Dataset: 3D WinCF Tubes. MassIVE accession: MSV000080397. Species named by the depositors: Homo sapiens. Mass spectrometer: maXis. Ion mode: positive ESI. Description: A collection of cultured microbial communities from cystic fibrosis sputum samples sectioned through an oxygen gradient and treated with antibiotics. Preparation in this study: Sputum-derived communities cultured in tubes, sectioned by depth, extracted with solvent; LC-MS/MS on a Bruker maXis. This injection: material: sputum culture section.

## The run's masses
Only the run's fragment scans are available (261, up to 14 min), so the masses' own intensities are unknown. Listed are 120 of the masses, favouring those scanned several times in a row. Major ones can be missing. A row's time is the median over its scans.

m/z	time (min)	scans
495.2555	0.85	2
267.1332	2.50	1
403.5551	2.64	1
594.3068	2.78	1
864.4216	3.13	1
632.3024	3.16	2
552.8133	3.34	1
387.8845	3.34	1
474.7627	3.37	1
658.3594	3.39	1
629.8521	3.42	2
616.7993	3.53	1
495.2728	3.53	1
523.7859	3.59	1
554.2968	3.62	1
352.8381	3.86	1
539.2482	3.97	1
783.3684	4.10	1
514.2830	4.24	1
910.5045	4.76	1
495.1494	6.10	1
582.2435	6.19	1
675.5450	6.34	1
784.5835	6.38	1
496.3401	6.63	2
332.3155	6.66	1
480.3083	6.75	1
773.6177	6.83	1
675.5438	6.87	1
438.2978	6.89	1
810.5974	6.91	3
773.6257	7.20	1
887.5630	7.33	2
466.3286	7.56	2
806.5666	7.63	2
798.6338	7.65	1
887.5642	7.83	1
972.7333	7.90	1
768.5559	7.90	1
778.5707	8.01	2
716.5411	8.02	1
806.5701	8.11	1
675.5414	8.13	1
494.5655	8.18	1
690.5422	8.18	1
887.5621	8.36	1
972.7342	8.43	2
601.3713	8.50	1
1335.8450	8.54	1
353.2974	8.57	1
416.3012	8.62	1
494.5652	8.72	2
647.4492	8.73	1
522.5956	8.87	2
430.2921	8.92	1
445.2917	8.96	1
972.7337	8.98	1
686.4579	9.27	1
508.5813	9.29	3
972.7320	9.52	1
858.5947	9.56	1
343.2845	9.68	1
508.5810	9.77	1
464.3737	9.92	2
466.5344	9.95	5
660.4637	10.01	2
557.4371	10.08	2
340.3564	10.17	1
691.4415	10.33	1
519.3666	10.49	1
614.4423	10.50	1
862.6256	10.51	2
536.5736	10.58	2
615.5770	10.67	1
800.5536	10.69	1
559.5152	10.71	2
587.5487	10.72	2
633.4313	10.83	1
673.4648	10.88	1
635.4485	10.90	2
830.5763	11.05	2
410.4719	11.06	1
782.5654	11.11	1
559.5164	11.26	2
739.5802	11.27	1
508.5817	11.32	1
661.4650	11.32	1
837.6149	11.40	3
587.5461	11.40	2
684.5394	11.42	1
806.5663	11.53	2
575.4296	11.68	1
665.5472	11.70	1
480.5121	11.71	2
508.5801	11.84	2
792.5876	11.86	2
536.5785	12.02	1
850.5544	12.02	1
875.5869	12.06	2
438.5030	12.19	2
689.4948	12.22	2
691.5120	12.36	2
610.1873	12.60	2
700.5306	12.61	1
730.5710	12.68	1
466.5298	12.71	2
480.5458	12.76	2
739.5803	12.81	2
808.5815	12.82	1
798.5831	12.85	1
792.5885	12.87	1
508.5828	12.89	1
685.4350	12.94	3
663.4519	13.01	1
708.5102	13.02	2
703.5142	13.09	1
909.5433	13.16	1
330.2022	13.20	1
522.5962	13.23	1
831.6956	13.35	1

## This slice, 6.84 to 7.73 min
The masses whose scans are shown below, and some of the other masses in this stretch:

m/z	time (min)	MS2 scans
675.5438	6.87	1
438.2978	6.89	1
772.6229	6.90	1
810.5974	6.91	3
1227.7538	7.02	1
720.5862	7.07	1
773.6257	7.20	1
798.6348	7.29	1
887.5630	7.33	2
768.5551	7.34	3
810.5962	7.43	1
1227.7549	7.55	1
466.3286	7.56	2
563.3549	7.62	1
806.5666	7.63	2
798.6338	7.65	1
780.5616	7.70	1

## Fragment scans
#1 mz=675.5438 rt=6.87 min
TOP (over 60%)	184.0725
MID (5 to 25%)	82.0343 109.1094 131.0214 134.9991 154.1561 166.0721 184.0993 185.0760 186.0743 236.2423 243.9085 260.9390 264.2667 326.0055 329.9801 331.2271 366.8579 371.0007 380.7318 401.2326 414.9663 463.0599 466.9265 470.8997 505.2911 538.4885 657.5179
Lipid: SM 32:1;O2 (C37H75N2O6P, [M+H]+). Sum composition; the individual chains are not resolved.
Peaks:
264.2667 C18H34N+

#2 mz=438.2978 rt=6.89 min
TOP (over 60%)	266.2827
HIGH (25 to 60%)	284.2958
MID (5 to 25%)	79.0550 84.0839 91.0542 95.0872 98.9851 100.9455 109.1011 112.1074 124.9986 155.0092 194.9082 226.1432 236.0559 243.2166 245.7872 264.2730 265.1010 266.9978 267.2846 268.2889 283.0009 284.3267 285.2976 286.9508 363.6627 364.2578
The ion is C21H45NO6P+. Estimated probability 0.98.
Peaks:
364.2578 C18H39NO4P+ (C3H6O2 lost)
284.2958 C18H38NO+ (C3H7O5P lost)
266.2827 C18H36N+ (C3H9O6P lost)
226.1432 C12H20NO3+
155.0092 C3H8O5P+
124.9986 C2H6O4P+
109.1011 C8H13+
98.9851 H4O4P+
91.0542 C7H7+
79.0550 C6H7+

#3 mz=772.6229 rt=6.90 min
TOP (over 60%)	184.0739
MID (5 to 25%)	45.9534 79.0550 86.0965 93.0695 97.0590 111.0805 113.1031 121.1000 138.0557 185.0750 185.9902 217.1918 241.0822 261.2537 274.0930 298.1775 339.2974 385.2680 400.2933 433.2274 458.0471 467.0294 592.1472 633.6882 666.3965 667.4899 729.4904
Level 3: PC O-36:2 | C44H86NO7P | [M+H]+. Only the total of carbons and double bonds is known.
Peaks:
400.2933 C22H43NO3P+
385.2680 C18H42O6P+
241.0822 C8H18O6P+
138.0557 C7H8NO2+
121.1000 C9H13+
111.0805 C7H11O+
93.0695 C7H9+
86.0965 C5H12N+
79.0550 C6H7+

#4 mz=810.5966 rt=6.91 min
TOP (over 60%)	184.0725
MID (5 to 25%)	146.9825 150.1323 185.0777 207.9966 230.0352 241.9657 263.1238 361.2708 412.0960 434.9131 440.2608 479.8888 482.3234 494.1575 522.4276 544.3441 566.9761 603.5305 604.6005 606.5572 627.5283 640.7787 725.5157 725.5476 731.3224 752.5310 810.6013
C46H85NO8P+; most likely C46H84NO8P as [M+H]+. No structure assigned. Estimated probability 0.74. Class: Glycerophospholipids.
Peaks:
810.6013 C46H85NO8P+ (precursor)
725.5476 C42H78O7P+ (C4H7NO lost)
604.6005 C40H78NO2+
603.5305 C39H71O4+
522.4276 C28H61NO5P+
482.3234 C23H49NO7P+
361.2708 C23H37O3+
146.9825 C4H4O4P+

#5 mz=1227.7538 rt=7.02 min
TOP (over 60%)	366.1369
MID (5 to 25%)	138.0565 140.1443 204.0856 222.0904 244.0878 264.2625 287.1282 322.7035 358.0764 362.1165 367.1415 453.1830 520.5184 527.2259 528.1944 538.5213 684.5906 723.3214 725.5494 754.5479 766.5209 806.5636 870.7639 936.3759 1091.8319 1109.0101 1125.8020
Ion formula probably C60H111N2O23+. Estimated probability 0.64.
Ranked candidates for C60H110N2O23 [M+H]+:
19% Gb4Cer d18:1/16:0, CCCCCCCCCCCCCC=CC(O)C(COC1OC(CO)C(OC2OC(CO)C(OC3OC(CO)C(O)C(OC4OC(CO)C(O)C(O)C4NC(C)=O)C3O)C(O)C2O)C(O)C1O)NC(=O)CCCCCCCCCCCCCCC
9% GA1 d18:1/16:0, CCCCCCCCCCCCCC=CC(O)C(COC1OC(CO)C(OC2OC(CO)C(OC3OC(CO)C(O)C(OC4OC(CO)C(O)C(O)C4O)C3NC(C)=O)C(O)C2O)C(O)C1O)NC(=O)CCCCCCCCCCCCCCC
4% GA1 d18:0/32:6, CCCCCCCCCC=CCCCCC(=O)NC(COC1OC(CO)C(OC2OC(CO)C(OC3OC(CO)C(O)C(OC4OC(CO)C(O)C(O)C4O)C3NC(C)=O)C(O)C2O)C(O)C1O)C(O)CCCCCCCCCCCCCCC
4% iGb4Cer d18:1/16:0, CCCCCCCCCCCCCC=CC(O)C(COC1OC(CO)C(OC2OC(CO)C(O)C(OC3OC(CO)C(O)C(OC4OC(CO)C(O)C(O)C4NC(C)=O)C3O)C2O)C(O)C1O)NC(=O)CCCCCCCCCCCCCCC
3% GA1 d20:0/14:1, CCCCC=CCCCCCCCC(=O)NC(COC1OC(CO)C(OC2OC(CO)C(OC3OC(CO)C(O)C(OC4OC(CO)C(O)C(O)C4O)C3NC(C)=O)C(O)C2O)C(O)C1O)C(O)CCCCCCCCCCCCCCCCC
61% not listed
Peaks:
806.5636 C42H80NO13+
754.5479 C42H76NO10+
366.1369 C14H24NO10+
362.1165 C25H16NO2+
358.0764 C14H16NO10+
287.1282 C17H19O4+
222.0904 C15H12NO+
204.0856 C8H14NO5+
140.1443 C9H18N+

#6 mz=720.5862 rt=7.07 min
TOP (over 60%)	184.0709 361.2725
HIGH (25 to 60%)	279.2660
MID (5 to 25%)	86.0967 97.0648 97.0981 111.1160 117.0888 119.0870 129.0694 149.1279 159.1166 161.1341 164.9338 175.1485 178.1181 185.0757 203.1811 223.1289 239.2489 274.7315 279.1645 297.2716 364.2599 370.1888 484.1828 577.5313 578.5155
Tentatively the lipid PC O-32:0 (C40H82NO7P, [M+H]+). Estimated probability 0.57.
Peaks:
577.5313 C34H74O4P+ (C6H9NO3 lost)
361.2725 C23H37O3+
279.2660 C19H35O+
175.1485 C13H19+
159.1166 C12H15+
129.0694 C10H9+
111.1160 C8H15+
97.0648 C6H9O+
86.0967 C5H12N+

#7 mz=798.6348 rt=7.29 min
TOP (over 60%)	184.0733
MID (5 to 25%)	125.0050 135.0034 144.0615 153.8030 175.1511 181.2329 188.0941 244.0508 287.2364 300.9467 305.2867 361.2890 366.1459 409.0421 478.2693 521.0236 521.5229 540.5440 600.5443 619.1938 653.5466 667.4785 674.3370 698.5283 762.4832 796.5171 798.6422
ether phosphatidylcholine; PC O-38:3; C46H88NO7P; [M+H]+. Sum composition; the individual chains are not resolved.
Peaks:
798.6422 C46H89NO7P+ (precursor)
361.2890 C27H37+
287.2364 C20H31O+

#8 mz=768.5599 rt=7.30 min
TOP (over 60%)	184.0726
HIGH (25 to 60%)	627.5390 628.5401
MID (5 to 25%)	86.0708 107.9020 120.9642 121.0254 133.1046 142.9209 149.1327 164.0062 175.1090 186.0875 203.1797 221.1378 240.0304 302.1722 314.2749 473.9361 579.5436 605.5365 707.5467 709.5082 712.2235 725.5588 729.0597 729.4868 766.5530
Ion formula probably C43H79NO8P+. A better scan would help confirm this. Estimated probability 0.75.
Peaks:
709.5082 C41H74O7P+ (C2H5NO lost)
628.5401 C37H75NO4P+ (C6H4O4 lost)
579.5436 C41H71O+ (C2H8NO7P lost)
203.1797 C15H23+
186.0875 C5H17NO4P+
149.1327 C11H17+

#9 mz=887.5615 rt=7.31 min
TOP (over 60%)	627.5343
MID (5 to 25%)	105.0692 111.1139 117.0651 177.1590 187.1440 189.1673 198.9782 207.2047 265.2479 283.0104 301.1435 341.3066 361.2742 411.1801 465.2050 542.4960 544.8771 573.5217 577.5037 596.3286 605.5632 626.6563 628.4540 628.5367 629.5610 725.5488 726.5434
Probably PI 38:4, C47H83O13P, as [M+H]+. Estimated probability 0.74.
Peaks:
627.5343 C41H71O4+
573.5217 C38H69O3+
361.2742 C23H37O3+
341.3066 C21H41O3+
301.1435 C18H21O4+
198.9782 C7H4O5P+
105.0692 C8H9+

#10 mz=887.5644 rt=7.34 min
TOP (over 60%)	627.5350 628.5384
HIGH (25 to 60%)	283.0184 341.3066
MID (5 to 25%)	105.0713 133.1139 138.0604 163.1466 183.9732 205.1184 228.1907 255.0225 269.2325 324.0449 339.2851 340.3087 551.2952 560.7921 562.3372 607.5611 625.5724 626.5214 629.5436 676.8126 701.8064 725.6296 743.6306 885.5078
Probably PI 38:4, C47H83O13P, as [M+H]+. Estimated probability 0.79.
Peaks:
627.5350 C41H71O4+
607.5611 C39H75O4+
551.2952 C26H48O10P+
341.3066 C21H41O3+
283.0184 C8H12O9P+
163.1466 C12H19+

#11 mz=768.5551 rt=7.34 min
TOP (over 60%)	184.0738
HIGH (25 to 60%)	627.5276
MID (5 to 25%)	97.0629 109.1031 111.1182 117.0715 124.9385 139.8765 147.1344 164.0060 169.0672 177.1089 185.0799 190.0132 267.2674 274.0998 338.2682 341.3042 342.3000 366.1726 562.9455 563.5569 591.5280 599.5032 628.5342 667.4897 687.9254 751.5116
C43H79NO8P+; most likely C43H78NO8P as [M+H]+. No structure assigned. Estimated probability 0.74. Class: Glycerophospholipids.
Peaks:
599.5032 C39H67O4+ (C4H12NO4P lost)
563.5569 C41H71+
342.3000 C20H40NO3+
341.3042 C21H41O3+
338.2682 C20H36NO3+
267.2674 C18H35O+

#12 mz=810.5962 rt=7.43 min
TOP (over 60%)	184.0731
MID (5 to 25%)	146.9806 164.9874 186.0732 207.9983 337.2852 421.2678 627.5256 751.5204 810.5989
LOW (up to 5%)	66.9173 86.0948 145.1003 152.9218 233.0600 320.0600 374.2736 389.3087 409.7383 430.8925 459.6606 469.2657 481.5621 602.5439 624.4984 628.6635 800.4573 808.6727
C46H85NO8P+; most likely C46H84NO8P as [M+H]+. No structure assigned. Estimated probability 0.92. Class: Glycerophospholipids.
Peaks:
810.5989 C46H85NO8P+ (precursor)
751.5204 C43H76O8P+ (C3H9N lost)
624.4984 C33H71NO7P+ (C13H14O lost)
233.0600 C16H9O2+
207.9983 C5H7NO6P+
145.1003 C11H13+
86.0948 C5H12N+

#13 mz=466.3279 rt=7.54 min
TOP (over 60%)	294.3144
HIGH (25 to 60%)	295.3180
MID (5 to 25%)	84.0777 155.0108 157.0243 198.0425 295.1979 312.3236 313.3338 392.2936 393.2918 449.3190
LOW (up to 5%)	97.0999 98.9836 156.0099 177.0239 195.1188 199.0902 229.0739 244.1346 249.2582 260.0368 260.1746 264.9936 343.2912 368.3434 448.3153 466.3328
C23H48NO6P, [M+H]+: LPE O-18:1 or an isomer (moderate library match). Compound class: ether lysophosphatidylethanolamine.
Peaks:
466.3328 C23H49NO6P+ (precursor)
448.3153 C23H47NO5P+ (H2O lost)
392.2936 C20H43NO4P+ (C3H6O2 lost)
312.3236 C20H42NO+ (C3H7O5P lost)
294.3144 C20H40N+ (C3H9O6P lost)
155.0108 C3H8O5P+

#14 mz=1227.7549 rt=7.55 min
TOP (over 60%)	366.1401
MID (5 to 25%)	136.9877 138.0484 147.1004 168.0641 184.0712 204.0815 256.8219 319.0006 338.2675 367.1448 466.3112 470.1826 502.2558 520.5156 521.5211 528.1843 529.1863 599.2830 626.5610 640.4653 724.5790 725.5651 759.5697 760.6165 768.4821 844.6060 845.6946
C60H111N2O23+; most likely C60H110N2O23 as [M+H]+. No structure assigned. Estimated probability 0.74.
Ranked candidates for C60H110N2O23 [M+H]+:
13% Gb4Cer d18:1/16:0, CCCCCCCCCCCCCC=CC(O)C(COC1OC(CO)C(OC2OC(CO)C(OC3OC(CO)C(O)C(OC4OC(CO)C(O)C(O)C4NC(C)=O)C3O)C(O)C2O)C(O)C1O)NC(=O)CCCCCCCCCCCCCCC
11% GA1 d18:1/16:0, CCCCCCCCCCCCCC=CC(O)C(COC1OC(CO)C(OC2OC(CO)C(OC3OC(CO)C(O)C(OC4OC(CO)C(O)C(O)C4O)C3NC(C)=O)C(O)C2O)C(O)C1O)NC(=O)CCCCCCCCCCCCCCC
5% CCCCCCCCCCCCCC=CC(O)C(COC1OC(CO)C(OC2OC(CO)C(O)C(OC3OC(CO)C(OC4OC(CO)C(O)C(O)C4O)C(O)C3NC(C)=O)C2O)C(O)C1O)NC(=O)CCCCCCCCCCCCCCC
5% GA1 d18:0/28:5, CCCCCCC=CCCCCCCCC(=O)NC(COC1OC(CO)C(OC2OC(CO)C(OC3OC(CO)C(O)C(OC4OC(CO)C(O)C(O)C4O)C3NC(C)=O)C(O)C2O)C(O)C1O)C(O)CCCCCCCCCCCCCCC
4% GA1 d20:0/14:1, CCCCC=CCCCCCCCC(=O)NC(COC1OC(CO)C(OC2OC(CO)C(OC3OC(CO)C(O)C(OC4OC(CO)C(O)C(O)C4O)C3NC(C)=O)C(O)C2O)C(O)C1O)C(O)CCCCCCCCCCCCCCCCC
62% not listed
Peaks:
845.6946 C51H93N2O7+
844.6060 C46H86NO12+
768.4821 C41H70NO12+
725.5651 C41H77N2O8+
502.2558 C31H36NO5+
366.1401 C14H24NO10+
338.2675 C20H36NO3+
204.0815 C15H10N+
168.0641 C8H10NO3+
147.1004 C7H15O3+

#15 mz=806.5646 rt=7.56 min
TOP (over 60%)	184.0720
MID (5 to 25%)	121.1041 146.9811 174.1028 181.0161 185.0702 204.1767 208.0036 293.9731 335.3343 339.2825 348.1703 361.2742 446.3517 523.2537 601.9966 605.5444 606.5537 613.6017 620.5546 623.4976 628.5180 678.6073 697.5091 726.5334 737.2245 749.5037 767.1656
Tentatively the lipid PC 38:6 (C46H80NO8P, [M+H]+). Estimated probability 0.57.
Peaks:
749.5037 C43H74O8P+ (C3H7N lost)
697.5091 C40H74O7P+ (C6H7NO lost)
361.2742 C23H37O3+
348.1703 C19H27NO3P+

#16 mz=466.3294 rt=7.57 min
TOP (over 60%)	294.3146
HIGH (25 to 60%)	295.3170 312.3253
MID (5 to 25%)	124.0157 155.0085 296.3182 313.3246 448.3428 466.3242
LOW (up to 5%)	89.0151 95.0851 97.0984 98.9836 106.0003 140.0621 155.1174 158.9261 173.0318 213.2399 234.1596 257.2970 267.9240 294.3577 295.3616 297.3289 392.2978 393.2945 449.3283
Tentatively the lipid LPE O-18:1 (C23H48NO6P, [M+H]+). A better scan would help confirm this. Estimated probability 0.60.
Peaks:
466.3242 C23H49NO6P+ (precursor)
312.3253 C20H42NO+ (C3H7O5P lost)
294.3146 C20H40N+ (C3H9O6P lost)
155.0085 C3H8O5P+
124.0157 C2H7NO3P+

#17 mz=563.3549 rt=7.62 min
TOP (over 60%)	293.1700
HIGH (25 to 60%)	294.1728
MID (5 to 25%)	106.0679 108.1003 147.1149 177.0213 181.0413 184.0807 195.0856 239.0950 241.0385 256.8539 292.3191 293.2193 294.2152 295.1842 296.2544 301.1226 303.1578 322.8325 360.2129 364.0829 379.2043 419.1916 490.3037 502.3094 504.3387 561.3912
The ion is C30H52NaO8+. A better scan would help confirm this. Some main peaks are unassigned, so the spectrum may be mixed.

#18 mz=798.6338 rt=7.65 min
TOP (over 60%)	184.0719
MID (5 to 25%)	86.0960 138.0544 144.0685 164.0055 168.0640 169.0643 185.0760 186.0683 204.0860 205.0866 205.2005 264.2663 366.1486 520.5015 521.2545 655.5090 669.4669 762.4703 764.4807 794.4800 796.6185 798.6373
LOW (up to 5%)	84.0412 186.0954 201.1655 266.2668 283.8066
ether phosphatidylcholine; PC O-38:3; C46H88NO7P; [M+H]+.
Peaks:
798.6373 C46H89NO7P+ (precursor)
655.5090 C38H72O6P+ (C8H17NO lost)
264.2663 C18H34N+
169.0643 C12H9O+
168.0640 C8H10NO3+
138.0544 C7H8NO2+
86.0960 C5H12N+

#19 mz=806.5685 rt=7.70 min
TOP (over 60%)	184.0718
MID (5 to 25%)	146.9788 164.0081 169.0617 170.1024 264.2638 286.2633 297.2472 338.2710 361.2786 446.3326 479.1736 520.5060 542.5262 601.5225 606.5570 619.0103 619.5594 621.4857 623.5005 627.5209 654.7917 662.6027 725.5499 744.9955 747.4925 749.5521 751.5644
Probably PC 38:6, C46H80NO8P, as [M+H]+. Estimated probability 0.74.
Peaks:
751.5644 C44H80O7P+ (C2HNO lost)
749.5521 C44H78O7P+ (C2H3NO lost)
747.4925 C43H72O8P+ (C3H9N lost)
725.5499 C42H78O7P+ (C4H3NO lost)
542.5262 C37H68NO+
520.5060 C34H66NO2+
169.0617 C5H14O4P+

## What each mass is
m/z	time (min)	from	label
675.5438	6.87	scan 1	SM 32:1;O2, C37H75N2O6P [M+H]+
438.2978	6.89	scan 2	C21H45NO6P+
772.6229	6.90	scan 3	PC O-36:2, C44H86NO7P [M+H]+
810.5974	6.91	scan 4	probably C46H84NO8P [M+H]+
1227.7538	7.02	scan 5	tentatively C60H111N2O23+
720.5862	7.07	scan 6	tentatively PC O-32:0, C40H82NO7P [M+H]+
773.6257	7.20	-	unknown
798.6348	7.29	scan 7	PC O-38:3, C46H88NO7P [M+H]+
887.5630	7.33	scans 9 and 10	likely PI 38:4, C47H83O13P [M+H]+
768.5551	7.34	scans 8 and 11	probably C43H78NO8P [M+H]+
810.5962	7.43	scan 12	probably C46H84NO8P [M+H]+
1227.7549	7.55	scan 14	probably C60H110N2O23 [M+H]+
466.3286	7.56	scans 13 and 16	tentatively LPE O-18:1 or an isomer, C23H48NO6P [M+H]+
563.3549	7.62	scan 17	probably C30H52NaO8+ (the spectrum may be mixed)
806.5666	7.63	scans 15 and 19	likely PC 38:6, C46H80NO8P [M+H]+
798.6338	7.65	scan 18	PC O-38:3, C46H88NO7P [M+H]+
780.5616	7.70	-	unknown